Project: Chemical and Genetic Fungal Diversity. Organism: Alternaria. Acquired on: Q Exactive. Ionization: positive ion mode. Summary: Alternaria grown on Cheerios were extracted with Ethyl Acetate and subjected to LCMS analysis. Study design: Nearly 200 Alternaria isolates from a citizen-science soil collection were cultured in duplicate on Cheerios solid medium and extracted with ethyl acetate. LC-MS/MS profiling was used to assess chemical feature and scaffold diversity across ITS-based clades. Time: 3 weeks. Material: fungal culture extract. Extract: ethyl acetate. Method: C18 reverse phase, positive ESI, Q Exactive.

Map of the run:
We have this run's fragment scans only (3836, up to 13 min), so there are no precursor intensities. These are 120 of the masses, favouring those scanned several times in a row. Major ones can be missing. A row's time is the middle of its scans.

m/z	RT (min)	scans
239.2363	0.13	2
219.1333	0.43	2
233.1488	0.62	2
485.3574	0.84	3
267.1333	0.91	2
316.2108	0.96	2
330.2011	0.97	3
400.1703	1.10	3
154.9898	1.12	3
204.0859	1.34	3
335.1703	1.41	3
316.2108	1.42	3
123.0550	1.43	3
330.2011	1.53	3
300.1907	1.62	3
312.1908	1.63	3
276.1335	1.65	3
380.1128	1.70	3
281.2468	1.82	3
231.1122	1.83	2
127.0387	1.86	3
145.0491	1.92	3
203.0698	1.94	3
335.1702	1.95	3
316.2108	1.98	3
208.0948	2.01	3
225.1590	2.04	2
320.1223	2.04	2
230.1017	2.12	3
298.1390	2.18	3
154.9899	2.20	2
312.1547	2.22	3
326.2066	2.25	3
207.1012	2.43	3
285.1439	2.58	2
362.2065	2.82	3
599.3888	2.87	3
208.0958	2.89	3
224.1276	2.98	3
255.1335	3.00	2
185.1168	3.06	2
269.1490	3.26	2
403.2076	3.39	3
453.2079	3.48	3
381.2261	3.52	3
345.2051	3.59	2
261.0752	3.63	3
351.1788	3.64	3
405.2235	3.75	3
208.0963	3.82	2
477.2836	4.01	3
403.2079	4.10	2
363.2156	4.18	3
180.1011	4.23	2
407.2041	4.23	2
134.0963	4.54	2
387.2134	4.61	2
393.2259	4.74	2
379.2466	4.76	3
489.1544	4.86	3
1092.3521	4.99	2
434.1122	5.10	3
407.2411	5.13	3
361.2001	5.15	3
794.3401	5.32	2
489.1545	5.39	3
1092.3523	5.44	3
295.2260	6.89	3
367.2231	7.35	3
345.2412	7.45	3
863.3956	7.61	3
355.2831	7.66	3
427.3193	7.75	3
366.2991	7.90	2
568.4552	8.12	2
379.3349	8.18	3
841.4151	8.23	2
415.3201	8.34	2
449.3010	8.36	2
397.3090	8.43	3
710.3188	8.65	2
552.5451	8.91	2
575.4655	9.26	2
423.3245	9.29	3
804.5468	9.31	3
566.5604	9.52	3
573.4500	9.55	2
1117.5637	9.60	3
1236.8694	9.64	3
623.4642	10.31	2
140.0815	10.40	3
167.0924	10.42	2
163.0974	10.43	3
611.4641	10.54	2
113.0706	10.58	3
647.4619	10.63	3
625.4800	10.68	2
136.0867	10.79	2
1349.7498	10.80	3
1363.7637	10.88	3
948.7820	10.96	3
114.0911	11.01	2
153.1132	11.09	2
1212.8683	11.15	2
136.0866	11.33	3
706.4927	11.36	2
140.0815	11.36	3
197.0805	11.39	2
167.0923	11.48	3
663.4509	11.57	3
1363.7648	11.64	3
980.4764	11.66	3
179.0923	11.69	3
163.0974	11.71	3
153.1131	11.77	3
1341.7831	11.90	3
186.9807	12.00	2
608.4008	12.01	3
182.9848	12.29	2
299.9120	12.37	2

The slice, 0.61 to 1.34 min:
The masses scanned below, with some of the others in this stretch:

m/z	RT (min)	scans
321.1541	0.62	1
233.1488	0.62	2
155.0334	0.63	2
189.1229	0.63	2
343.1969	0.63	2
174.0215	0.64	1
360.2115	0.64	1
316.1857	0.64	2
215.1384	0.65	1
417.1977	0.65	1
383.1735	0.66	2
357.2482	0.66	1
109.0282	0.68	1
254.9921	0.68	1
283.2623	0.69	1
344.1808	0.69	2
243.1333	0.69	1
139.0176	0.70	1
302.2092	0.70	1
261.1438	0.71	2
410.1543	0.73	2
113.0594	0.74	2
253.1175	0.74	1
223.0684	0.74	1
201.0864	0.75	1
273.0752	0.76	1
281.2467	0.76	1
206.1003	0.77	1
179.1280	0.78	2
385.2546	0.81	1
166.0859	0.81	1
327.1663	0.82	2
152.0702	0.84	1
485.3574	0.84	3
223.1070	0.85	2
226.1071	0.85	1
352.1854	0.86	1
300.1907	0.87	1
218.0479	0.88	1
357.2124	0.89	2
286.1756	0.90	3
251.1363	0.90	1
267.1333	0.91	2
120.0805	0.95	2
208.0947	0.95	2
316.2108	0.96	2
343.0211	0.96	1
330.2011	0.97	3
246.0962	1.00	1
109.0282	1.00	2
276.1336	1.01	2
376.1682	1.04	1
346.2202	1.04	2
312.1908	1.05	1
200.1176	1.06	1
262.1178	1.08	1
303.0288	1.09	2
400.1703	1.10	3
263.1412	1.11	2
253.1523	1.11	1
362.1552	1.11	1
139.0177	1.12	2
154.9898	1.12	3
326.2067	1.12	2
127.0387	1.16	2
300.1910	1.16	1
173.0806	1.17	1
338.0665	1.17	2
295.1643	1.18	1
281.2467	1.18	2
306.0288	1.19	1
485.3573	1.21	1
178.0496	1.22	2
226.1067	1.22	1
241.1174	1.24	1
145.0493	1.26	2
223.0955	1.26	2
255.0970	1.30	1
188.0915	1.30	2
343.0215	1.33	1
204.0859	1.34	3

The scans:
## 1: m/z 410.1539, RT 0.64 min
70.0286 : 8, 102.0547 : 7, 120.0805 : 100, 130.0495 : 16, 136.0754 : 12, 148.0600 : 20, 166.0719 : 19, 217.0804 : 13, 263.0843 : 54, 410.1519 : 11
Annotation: Tentatively Phe-Asp-Glu, NC(Cc1ccccc1)C(=O)NC(CC(=O)O)C(=O)NC(CCC(=O)O)C(=O)O or a related isomer (C18H23N3O8, [M+H]+).
Peak formulas, by exact mass: 70.0286 C3H4NO+ | 102.0547 C4H8NO2+ | 120.0805 C8H10N+ | 130.0495 C5H8NO3+ | 136.0754 C8H10NO+ | 148.0600 C5H10NO4+ | 217.0804 C8H13N2O5+ loss of C10H11NO3 | 410.1519 precursor

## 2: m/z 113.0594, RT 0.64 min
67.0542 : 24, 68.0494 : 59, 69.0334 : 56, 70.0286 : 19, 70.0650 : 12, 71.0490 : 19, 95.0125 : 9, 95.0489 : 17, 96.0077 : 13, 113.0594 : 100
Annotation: Neutral losses: H2O to 95.0489, C2H2O to 71.0490, CH2O2 to 67.0542. Fragments with one fitting formula: 95.0489 C6H7O+, 71.0490 C4H7O+, 70.0286 C3H4NO+, 69.0334 C4H5O+, 68.0494 C4H6N+, 67.0542 C5H7+. No formula scored well. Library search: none.

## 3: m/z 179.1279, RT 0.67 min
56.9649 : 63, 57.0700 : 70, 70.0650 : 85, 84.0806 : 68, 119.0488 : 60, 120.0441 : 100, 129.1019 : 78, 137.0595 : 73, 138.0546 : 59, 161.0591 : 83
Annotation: Fragments with one fitting formula: 84.0806 C5H10N+, 70.0650 C4H8N+, 57.0700 C4H9+. No formula scored well. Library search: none.

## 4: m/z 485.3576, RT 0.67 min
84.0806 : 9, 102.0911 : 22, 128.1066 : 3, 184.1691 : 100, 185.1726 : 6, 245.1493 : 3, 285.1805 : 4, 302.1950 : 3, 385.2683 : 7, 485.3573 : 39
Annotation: Tentative composition C26H49N2O6+.
Peak formulas, by exact mass: 84.0806 C5H10N+ | 102.0911 C5H12NO+ | 184.1691 C11H22NO+ | 285.1805 C14H25N2O4+ | 385.2683 C20H37N2O5+ loss of C6H12O | 485.3573 precursor
Possible structures for C26H48N2O6 [M+H]+ (probability): CC1(C)CC(O)CC(C)(C)N1CCOC(=O)CCC(=O)OCCN1C(C)(C)CC(O)CC1(C)C (in silico), p=0.16 | none of these, p=0.84

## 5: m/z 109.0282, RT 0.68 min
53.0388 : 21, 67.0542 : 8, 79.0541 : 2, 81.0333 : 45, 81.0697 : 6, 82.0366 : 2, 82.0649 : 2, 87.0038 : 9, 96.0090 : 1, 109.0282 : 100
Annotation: Tentatively 5-Hydroxymethyl-2-furancarboxaldehyde, O=Cc1ccc(CO)o1 or a related isomer (C6H6O3, [M+H-H2O]+).
Peak formulas, by exact mass: 53.0388 C4H5+ loss of C2O2 | 81.0333 C5H5O+ loss of CO | 109.0282 precursor
Possible structures (probability): 5-Hydroxymethyl-2-furancarboxaldehyde, O=Cc1ccc(CO)o1 as [M+H-H2O]+, p=0.27 | 1,4-benzoquinone, O=C1C=CC(=O)C=C1 as [M+H]+, p=0.04 | none of these, p=0.69

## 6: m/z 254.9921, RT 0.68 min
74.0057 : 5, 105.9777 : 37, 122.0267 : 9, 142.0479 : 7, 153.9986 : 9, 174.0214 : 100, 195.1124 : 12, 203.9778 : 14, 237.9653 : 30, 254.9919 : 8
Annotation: Likely formula C6H10N2O3S3 ([M+H]+, ion C6H11N2O3S3+).
Peak formulas, by exact mass: 74.0057 C2H4NS+ loss of C4H7NO3S2 | 105.9777 C2H4NS2+ loss of C4H7NO3S | 122.0267 C3H8NO2S+ loss of C3H3NOS2 | 153.9986 C3H8NO2S2+ loss of C3H3NOS | 174.0214 C6H8NO3S+ loss of H3NS2 | 203.9778 C6H6NO3S2+ | 237.9653 C6H8NO3S3+ loss of NH3 | 254.9919 precursor
Possible structures for C6H10N2O3S3 [M+H]+ (probability): NC1CSSSCC(C(=O)O)NC1=O (in silico), p=0.11 | none of these, p=0.89

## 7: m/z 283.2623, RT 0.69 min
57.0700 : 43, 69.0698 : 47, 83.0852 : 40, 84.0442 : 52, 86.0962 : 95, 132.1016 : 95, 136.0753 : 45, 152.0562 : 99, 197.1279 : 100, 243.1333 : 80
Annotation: Fragments with one fitting formula: 83.0852 C6H11+, 69.0698 C5H9+, 57.0700 C4H9+. No formula scored well. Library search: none.

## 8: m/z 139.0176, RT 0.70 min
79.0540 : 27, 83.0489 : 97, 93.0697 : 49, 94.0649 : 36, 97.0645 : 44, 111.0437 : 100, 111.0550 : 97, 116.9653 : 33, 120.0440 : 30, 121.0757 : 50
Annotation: No formula scored well. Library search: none.

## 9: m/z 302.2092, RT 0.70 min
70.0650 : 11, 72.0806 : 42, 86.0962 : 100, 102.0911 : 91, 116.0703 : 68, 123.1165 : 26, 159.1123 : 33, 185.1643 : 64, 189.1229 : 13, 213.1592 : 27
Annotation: Fragments with one fitting formula: 123.1165 C9H15+, 116.0703 C5H10NO2+, 102.0911 C5H12NO+, 86.0962 C5H12N+, 72.0806 C4H10N+, 70.0650 C4H8N+. No formula scored well. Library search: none.

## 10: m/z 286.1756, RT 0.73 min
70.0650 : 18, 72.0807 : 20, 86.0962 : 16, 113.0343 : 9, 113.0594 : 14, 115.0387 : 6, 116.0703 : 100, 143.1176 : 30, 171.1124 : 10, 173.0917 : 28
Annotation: Tentatively Ala-Val-Pro, CC(N)C(=O)NC(C(=O)N1CCCC1C(=O)O)C(C)C or a related isomer (C13H23N3O4, [M+H]+). Class: Carboxylic acids and derivatives.
Peak formulas, by exact mass: 70.0650 C4H8N+ | 72.0807 C4H10N+ | 86.0962 C5H12N+ | 113.0343 C4H5N2O2+ loss of C9H19NO2 | 113.0594 C6H9O2+ loss of C7H15N3O2 | 115.0387 C5H7O3+ loss of C8H17N3O | 116.0703 C5H10NO2+ loss of C8H14N2O2 | 143.1176 C7H15N2O+ loss of C6H9NO3 | 171.1124 C8H15N2O2+ loss of C5H9NO2 | 173.0917 C7H13N2O3+ loss of C6H11NO
Possible structures for C13H23N3O4 [M+H]+ (probability): Ala-Val-Pro, CC(N)C(=O)NC(C(=O)N1CCCC1C(=O)O)C(C)C, p=0.31 | Val-Ala-Pro, CC(NC(=O)C(N)C(C)C)C(=O)N1CCCC1C(=O)O, p=0.04 | CC(C)CC(N)C(=O)NCC(=O)N1CCCC1C(=O)O, p=0.04 | none of these, p=0.61

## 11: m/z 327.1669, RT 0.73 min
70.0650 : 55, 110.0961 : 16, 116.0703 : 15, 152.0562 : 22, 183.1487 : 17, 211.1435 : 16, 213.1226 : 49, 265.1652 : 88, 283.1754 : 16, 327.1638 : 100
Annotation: Fragments with one fitting formula: 116.0703 C5H10NO2+, 110.0961 C7H12N+, 70.0650 C4H8N+. No formula scored well. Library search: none.

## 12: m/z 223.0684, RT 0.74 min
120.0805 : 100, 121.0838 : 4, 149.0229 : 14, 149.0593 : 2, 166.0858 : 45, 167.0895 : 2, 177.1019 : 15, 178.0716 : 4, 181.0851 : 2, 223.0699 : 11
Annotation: Likely formula C8H12N2O4 ([M+Na]+, ion C8H12N2NaO4+). This ion alone may not settle the call.
Peak formulas, by exact mass: 120.0805 C8H10N+ loss of H2NNaO4 | 149.0229 C8H5O3+ | 223.0699 precursor

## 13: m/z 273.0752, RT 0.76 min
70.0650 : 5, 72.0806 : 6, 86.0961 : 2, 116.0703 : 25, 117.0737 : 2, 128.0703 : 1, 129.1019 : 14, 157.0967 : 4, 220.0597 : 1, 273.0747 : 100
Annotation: Fragments with one fitting formula: 157.0967 C7H13N2O2+, 129.1019 C6H13N2O+, 128.0703 C6H10NO2+, 116.0703 C5H10NO2+, 86.0961 C5H12N+, 72.0806 C4H10N+, 70.0650 C4H8N+. No formula scored well. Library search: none.

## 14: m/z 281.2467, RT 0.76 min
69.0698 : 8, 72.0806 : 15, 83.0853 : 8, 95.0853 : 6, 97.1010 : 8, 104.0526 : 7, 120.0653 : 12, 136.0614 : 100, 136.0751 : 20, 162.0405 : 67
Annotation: The ion is C18H33O2+. This scan alone may not settle the call. Much of the strong signal is not assigned to this ion.

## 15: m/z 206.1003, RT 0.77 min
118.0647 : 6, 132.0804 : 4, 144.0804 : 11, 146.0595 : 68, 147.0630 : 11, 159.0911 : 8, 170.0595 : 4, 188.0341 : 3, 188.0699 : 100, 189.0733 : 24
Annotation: [M+H]+ of C11H12N2O2, probably Tryptophan, NC(Cc1c[nH]c2ccccc12)C(=O)O. What was isolated is the M+1 isotope of that ion.

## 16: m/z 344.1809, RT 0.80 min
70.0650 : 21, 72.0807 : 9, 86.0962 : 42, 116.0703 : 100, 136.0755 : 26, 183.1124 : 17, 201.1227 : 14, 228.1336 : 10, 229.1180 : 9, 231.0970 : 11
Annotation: Likely formula C15H25N3O6 ([M+H]+, ion C15H26N3O6+). Class: Polypeptides.
Peak formulas, by exact mass: 70.0650 C4H8N+ | 72.0807 C4H10N+ | 86.0962 C5H12N+ | 116.0703 C5H10NO2+ | 136.0755 C8H10NO+ | 183.1124 C9H15N2O2+ loss of C6H11NO4 | 201.1227 C9H17N2O3+ loss of C6H9NO3 | 228.1336 C10H18N3O3+ loss of C5H8O3 | 229.1180 C10H17N2O4+ loss of C5H9NO2 | 231.0970 C9H15N2O5+ loss of C6H11NO
Possible structures for C15H25N3O6 [M+H]+ (probability): Ile-Asp-Pro, CCC(C)C(N)C(=O)NC(CC(=O)O)C(=O)N1CCCC1C(=O)O, p=0.18 | Leu-Asp-Pro, CC(C)CC(N)C(=O)NC(CC(=O)O)C(=O)N1CCCC1C(=O)O, p=0.17 | none of these, p=0.65

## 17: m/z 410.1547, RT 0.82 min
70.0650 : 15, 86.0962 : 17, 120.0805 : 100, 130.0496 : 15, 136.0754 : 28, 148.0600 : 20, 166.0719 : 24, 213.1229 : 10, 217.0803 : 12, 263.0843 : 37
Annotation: Tentatively Phe-Asp-Glu, NC(Cc1ccccc1)C(=O)NC(CC(=O)O)C(=O)NC(CCC(=O)O)C(=O)O or a related isomer (C18H23N3O8, [M+H]+).
Peak formulas, by exact mass: 70.0650 C4H8N+ | 86.0962 C5H12N+ | 120.0805 C8H10N+ | 130.0496 C5H8NO3+ | 136.0754 C8H10NO+ | 148.0600 C5H10NO4+ | 213.1229 C10H17N2O3+ loss of C8H7NO5

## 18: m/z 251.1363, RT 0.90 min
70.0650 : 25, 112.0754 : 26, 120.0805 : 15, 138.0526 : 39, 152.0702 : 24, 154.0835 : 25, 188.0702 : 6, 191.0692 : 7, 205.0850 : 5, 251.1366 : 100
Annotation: Likely formula C11H20N2O3 ([M+Na]+, ion C11H20N2NaO3+). Class: Carboxylic acids and derivatives. This ion alone may not settle the call.
Peak formulas, by exact mass: 70.0650 C4H8N+ loss of C7H12NNaO3 | 112.0754 C6H10NO+ loss of C5H10NNaO2 | 120.0805 C8H10N+ | 138.0526 C5H9NNaO2+ loss of C6H11NO | 152.0702 C8H10NO2+ | 154.0835 C6H13NNaO2+ loss of C5H7NO | 251.1366 precursor

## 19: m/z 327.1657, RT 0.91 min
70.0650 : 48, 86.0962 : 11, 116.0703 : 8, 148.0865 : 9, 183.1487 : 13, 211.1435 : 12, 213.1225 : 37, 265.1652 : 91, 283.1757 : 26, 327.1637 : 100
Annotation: Neutral losses: CO2 to 283.1757. Fragments with one fitting formula: 148.0865 C8H10N3+, 116.0703 C5H10NO2+, 86.0962 C5H12N+, 70.0650 C4H8N+. Candidate ion formulas, none certain: C14H23N4O5+ 0.14. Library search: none.

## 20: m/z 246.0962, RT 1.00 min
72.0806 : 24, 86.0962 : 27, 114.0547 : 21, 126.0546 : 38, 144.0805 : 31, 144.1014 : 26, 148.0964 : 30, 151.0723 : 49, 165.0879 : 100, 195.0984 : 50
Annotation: Tentative composition C10H16NO6+. This ion alone may not settle the call. Much of the strong signal is not assigned to this ion.

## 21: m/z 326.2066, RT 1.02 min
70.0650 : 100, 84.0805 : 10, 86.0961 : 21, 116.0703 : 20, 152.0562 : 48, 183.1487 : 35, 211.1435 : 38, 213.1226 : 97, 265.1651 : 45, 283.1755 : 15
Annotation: Tentatively Ile-Pro-Pro, CCC(C)C(N)C(=O)N1CCCC1C(=O)N1CCCC1C(=O)O or a related isomer (C16H27N3O4, [M+H]+).
Peak formulas, by exact mass: 70.0650 C4H8N+ | 84.0805 C5H10N+ | 86.0961 C5H12N+ | 116.0703 C5H10NO2+ | 183.1487 C10H19N2O+ loss of C6H9NO3 | 211.1435 C11H19N2O2+ loss of C5H9NO2 | 213.1226 C10H17N2O3+ loss of C6H11NO

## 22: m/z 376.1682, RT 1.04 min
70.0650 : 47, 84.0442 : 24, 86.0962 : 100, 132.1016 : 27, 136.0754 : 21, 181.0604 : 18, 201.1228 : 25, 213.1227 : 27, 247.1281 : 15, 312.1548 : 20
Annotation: Tentatively Glu-Asp-Ile, CCC(C)C(NC(=O)C(CC(=O)O)NC(=O)C(N)CCC(=O)O)C(=O)O or a related isomer (C15H25N3O8, [M+H]+). Class: Polypeptides.
Peak formulas, by exact mass: 70.0650 C4H8N+ | 84.0442 C4H6NO+ | 86.0962 C5H12N+ | 132.1016 C6H14NO2+ | 136.0754 C8H10NO+ | 181.0604 C8H9N2O3+ loss of C7H17NO5 | 201.1228 C9H17N2O3+ loss of C6H9NO5 | 213.1227 C10H17N2O3+ loss of C5H9NO5 | 247.1281 C10H19N2O5+ loss of C5H7NO3 | 312.1548 C14H22N3O5+ loss of CH2O2 + H2O
Possible structures for C15H25N3O8 [M+H]+ (probability): Glu-Asp-Ile, CCC(C)C(NC(=O)C(CC(=O)O)NC(=O)C(N)CCC(=O)O)C(=O)O, p=0.26 | Glu-Asp-Leu, CC(C)CC(NC(=O)C(CC(=O)O)NC(=O)C(N)CCC(=O)O)C(=O)O, p=0.05 | none of these, p=0.69

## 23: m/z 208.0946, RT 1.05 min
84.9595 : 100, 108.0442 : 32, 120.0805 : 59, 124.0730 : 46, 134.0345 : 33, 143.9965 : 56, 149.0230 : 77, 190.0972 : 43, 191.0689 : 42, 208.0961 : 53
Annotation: Neutral losses: NH3 to 191.0689. Fragments with one fitting formula: 120.0805 C8H10N+, 108.0442 C6H6NO+. No formula scored well. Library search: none.

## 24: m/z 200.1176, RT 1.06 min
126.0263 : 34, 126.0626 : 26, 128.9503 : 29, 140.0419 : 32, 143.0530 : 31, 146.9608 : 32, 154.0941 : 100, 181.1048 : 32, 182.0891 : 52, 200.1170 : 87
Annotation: No formula scored well. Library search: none.

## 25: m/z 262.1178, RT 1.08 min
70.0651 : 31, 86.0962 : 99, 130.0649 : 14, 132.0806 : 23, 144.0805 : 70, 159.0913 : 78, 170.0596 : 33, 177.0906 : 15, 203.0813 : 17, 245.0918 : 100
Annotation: Likely Trp-gly, NC(Cc1c[nH]c2ccccc12)C(=O)NCC(=O)O or a close isomer (C13H15N3O3, [M+H]+).
Peak formulas, by exact mass: 70.0651 C4H8N+ loss of C9H8N2O3 | 86.0962 C5H12N+ loss of C8H4N2O3 | 130.0649 C9H8N+ loss of C4H8N2O3 | 132.0806 C9H10N+ loss of C4H6N2O3 | 144.0805 C10H10N+ loss of C3H6N2O3 | 159.0913 C10H11N2+ loss of C3H5NO3 | 170.0596 C11H8NO+ loss of C2H8N2O2 | 177.0906 C11H13O2+ loss of C2H3N3O | 203.0813 C11H11N2O2+ loss of C2H5NO | 245.0918 C13H13N2O3+ loss of NH3

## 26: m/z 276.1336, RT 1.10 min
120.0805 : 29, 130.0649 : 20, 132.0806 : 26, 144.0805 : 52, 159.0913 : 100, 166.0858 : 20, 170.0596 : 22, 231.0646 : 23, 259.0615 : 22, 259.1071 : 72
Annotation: Tentatively tryptophylalanine, CC(NC(=O)C(N)Cc1c[nH]c2ccccc12)C(=O)O or a related isomer (C14H17N3O3, [M+H]+). Class: Carboxylic acids and derivatives.
Peak formulas, by exact mass: 120.0805 C8H10N+ loss of C6H8N2O3 | 130.0649 C9H8N+ loss of C5H10N2O3 | 132.0806 C9H10N+ loss of C5H8N2O3 | 144.0805 C10H10N+ loss of C4H8N2O3 | 159.0913 C10H11N2+ loss of C4H7NO3 | 166.0858 C9H12NO2+ loss of C5H6N2O | 170.0596 C11H8NO+ loss of C3H10N2O2 | 259.1071 C14H15N2O3+ loss of NH3

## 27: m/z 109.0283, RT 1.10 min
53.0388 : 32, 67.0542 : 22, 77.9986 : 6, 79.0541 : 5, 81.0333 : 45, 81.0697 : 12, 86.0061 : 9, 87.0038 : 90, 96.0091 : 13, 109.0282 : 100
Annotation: The ion is C6H5O2+.

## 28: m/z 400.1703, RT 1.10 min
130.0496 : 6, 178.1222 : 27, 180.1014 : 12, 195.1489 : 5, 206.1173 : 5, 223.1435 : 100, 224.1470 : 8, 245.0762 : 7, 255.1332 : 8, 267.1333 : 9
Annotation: Candidate ion formulas, none certain: C17H26N3O8+ 0.65. Top candidate: [M+H]+ of C17H25N3O8. Assuming C17H26N3O8+: fragment formulas: 267.1333 C13H19N2O4+, 255.1332 C12H19N2O4+, 245.0762 C9H13N2O6+, 223.1435 C12H19N2O2+, 206.1173 C12H16NO2+, 195.1489 C11H19N2O+, 180.1014 C10H14NO2+, 178.1222 C11H16NO+, 130.0496 C5H8NO3+. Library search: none.

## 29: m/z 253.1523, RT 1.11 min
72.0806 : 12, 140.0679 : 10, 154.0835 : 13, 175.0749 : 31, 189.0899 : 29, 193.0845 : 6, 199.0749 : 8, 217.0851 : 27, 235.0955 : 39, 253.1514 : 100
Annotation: Tentative composition C11H22N2NaO3+. This ion alone may not settle the call.

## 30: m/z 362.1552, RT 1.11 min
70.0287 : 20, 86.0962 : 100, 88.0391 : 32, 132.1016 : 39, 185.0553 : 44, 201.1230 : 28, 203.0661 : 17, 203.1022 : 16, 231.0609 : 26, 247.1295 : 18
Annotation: Likely formula C14H23N3O8 ([M+H]+, ion C14H24N3O8+).
Peak formulas, by exact mass: 70.0287 C3H4NO+ | 86.0962 C5H12N+ | 88.0391 C3H6NO2+ | 132.1016 C6H14NO2+ | 185.0553 C7H9N2O4+ loss of C7H15NO4 | 201.1230 C9H17N2O3+ loss of C5H7NO5 | 203.0661 C7H11N2O5+ loss of C7H13NO3 | 203.1022 C8H15N2O4+ loss of C6H9NO4 | 231.0609 C8H11N2O6+ loss of C6H13NO2
Possible structures for C14H23N3O8 [M+H]+ (probability): Asp-Asp-Ile, CCC(C)C(NC(=O)C(CC(=O)O)NC(=O)C(N)CC(=O)O)C(=O)O, p=0.12 | Asp-Asp-Leu, CC(C)CC(NC(=O)C(CC(=O)O)NC(=O)C(N)CC(=O)O)C(=O)O, p=0.11 | none of these, p=0.77

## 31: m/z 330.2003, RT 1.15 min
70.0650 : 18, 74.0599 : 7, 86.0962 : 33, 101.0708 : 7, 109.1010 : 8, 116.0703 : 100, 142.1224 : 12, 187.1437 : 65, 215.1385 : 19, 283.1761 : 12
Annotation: Likely formula C15H27N3O5 ([M+H]+, ion C15H28N3O5+). Class: Carboxylic acids and derivatives.
Peak formulas, by exact mass: 70.0650 C4H8N+ | 74.0599 C3H8NO+ | 86.0962 C5H12N+ | 101.0708 C4H9N2O+ | 109.1010 C8H13+ | 116.0703 C5H10NO2+ | 142.1224 C8H16NO+ loss of C7H12N2O4 | 187.1437 C9H19N2O2+ loss of C6H9NO3 | 215.1385 C10H19N2O3+ loss of C5H9NO2
Possible structures for C15H27N3O5 [M+H]+ (probability): Thr-Ile-Pro, CCC(C)C(NC(=O)C(N)C(C)O)C(=O)N1CCCC1C(=O)O, p=0.17 | Thr-Leu-Pro, CC(C)CC(NC(=O)C(N)C(C)O)C(=O)N1CCCC1C(=O)O, p=0.09 | none of these, p=0.74

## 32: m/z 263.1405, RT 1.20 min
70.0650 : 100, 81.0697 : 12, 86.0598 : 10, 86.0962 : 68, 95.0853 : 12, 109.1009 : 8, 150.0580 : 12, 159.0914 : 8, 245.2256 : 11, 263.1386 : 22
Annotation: Tentative composition C11H23N2O3S+. This scan alone may not settle the call.
Peak formulas, by exact mass: 70.0650 C4H8N+ loss of C7H15NO3S | 81.0697 C6H9+ loss of C5H14N2O3S | 86.0598 C4H8NO+ loss of C7H15NO2S | 86.0962 C5H12N+ loss of C6H11NO3S | 95.0853 C7H11+ loss of C4H12N2O3S | 109.1009 C8H13+ loss of C3H10N2O3S | 150.0580 C5H12NO2S+ loss of C6H11NO | 159.0914 C10H11N2+ | 263.1386 precursor
Possible structures for C11H22N2O3S [M+H]+ (probability): Leu-met, CSCCC(NC(=O)C(N)CC(C)C)C(=O)O, p=0.21 | H-Ile-Met-OH, CCC(C)C(N)C(=O)NC(CCSC)C(=O)O, p=0.03 | none of these, p=0.76

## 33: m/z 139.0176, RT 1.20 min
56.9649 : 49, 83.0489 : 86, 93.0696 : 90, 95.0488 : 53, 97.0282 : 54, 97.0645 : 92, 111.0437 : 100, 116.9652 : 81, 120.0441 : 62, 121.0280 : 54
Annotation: No formula scored well. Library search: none.

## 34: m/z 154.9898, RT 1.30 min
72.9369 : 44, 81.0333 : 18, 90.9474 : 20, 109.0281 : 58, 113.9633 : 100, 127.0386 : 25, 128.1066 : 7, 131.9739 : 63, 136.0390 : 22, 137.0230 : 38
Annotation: Probably not a sample metabolite as such: iron adduct ion, FeC4H7N2O+.

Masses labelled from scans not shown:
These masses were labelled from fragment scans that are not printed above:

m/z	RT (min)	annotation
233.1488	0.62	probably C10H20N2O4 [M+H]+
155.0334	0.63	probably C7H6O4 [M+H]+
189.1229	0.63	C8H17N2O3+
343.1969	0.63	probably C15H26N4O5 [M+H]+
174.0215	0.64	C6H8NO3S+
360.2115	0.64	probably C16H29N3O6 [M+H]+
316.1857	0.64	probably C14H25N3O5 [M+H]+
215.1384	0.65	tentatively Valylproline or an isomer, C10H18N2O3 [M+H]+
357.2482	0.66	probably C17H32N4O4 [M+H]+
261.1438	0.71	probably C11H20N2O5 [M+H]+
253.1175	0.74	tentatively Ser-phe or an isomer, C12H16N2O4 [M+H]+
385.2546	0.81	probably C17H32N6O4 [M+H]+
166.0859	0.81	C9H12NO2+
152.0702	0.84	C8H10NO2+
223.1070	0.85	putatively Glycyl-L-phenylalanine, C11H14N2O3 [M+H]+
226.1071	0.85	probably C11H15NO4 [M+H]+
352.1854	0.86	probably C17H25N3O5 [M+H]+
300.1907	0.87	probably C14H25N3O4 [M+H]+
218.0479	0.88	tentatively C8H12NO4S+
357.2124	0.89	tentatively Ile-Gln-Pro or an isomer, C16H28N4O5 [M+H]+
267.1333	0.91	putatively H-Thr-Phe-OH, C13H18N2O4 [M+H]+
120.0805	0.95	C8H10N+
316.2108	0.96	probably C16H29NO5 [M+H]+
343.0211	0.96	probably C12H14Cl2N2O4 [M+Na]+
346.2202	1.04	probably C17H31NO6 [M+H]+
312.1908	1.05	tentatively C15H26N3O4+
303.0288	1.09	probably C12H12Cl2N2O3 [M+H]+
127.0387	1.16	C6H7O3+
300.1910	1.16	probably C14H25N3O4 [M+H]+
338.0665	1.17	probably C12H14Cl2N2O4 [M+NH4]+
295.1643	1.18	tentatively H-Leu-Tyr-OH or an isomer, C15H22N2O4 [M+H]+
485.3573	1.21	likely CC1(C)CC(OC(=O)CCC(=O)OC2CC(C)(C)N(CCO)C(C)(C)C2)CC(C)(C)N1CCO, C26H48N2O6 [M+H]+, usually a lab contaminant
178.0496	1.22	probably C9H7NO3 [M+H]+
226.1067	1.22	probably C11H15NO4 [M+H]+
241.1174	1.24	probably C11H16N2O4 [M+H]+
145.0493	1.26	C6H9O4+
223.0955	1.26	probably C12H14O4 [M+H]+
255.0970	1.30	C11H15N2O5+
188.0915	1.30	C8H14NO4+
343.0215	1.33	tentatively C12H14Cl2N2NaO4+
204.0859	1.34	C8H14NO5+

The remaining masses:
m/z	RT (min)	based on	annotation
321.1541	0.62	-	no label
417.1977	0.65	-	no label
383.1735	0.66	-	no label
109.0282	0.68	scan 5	tentatively 5-Hydroxymethyl-2-furancarboxaldehyde or an isomer, C6H6O3 [M+H-H2O]+
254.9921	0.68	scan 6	probably C6H10N2O3S3 [M+H]+
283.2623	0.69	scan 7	no label
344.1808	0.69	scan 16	probably C15H25N3O6 [M+H]+
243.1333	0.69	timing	probably [M+H-H2O]+ of the molecule that gives 261.1438 (C11H20N2O5)
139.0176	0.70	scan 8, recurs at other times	no label (perhaps background, or a peak's tail)
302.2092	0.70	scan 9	no label
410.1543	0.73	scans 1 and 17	tentatively Phe-Asp-Glu or an isomer, C18H23N3O8 [M+H]+
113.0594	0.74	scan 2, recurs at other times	no label (perhaps background, or a peak's tail)
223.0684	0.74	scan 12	probably C8H12N2O4 [M+Na]+
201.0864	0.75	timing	probably [M+H]+ of the molecule that gives 223.0684 (C8H12N2O4)
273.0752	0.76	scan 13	no label
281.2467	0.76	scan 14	probably C18H33O2+ (the spectrum may be mixed)
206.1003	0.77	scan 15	perhaps an isotope peak of C11H13N2O2+
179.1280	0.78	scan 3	no label
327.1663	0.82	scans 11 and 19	no label
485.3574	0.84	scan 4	tentatively C26H49N2O6+
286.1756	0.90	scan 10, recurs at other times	tentatively Ala-Val-Pro or an isomer, C13H23N3O4 [M+H]+ (perhaps background, or a peak's tail)
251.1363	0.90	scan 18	probably C11H20N2O3 [M+Na]+
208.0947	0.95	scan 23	no label
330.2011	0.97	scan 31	probably C15H27N3O5 [M+H]+
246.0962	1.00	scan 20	tentatively C10H16NO6+ (the spectrum may be mixed)
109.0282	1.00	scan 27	probably C6H5O2+
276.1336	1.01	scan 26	tentatively tryptophylalanine or an isomer, C14H17N3O3 [M+H]+
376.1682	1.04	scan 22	tentatively Glu-Asp-Ile or an isomer, C15H25N3O8 [M+H]+
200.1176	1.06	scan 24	no label
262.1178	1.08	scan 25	likely Trp-gly or an isomer, C13H15N3O3 [M+H]+
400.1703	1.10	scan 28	no label
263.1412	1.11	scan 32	tentatively C11H23N2O3S+
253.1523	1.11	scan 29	tentatively C11H22N2NaO3+
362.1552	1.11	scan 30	probably C14H23N3O8 [M+H]+
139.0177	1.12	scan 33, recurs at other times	no label (perhaps background, or a peak's tail)
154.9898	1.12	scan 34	probably an iron adduct ion
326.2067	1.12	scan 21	tentatively Ile-Pro-Pro or an isomer, C16H27N3O4 [M+H]+
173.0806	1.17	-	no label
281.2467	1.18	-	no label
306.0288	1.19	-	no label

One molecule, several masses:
- At 0.71 min, 2 masses probably come from one molecule, C11H20N2O5: 261.1438 [M+H]+ and 243.1333 [M+H-H2O]+.
- At 0.74 min, 2 masses probably come from one molecule, C8H12N2O4: 223.0684 [M+Na]+ and 201.0864 [M+H]+.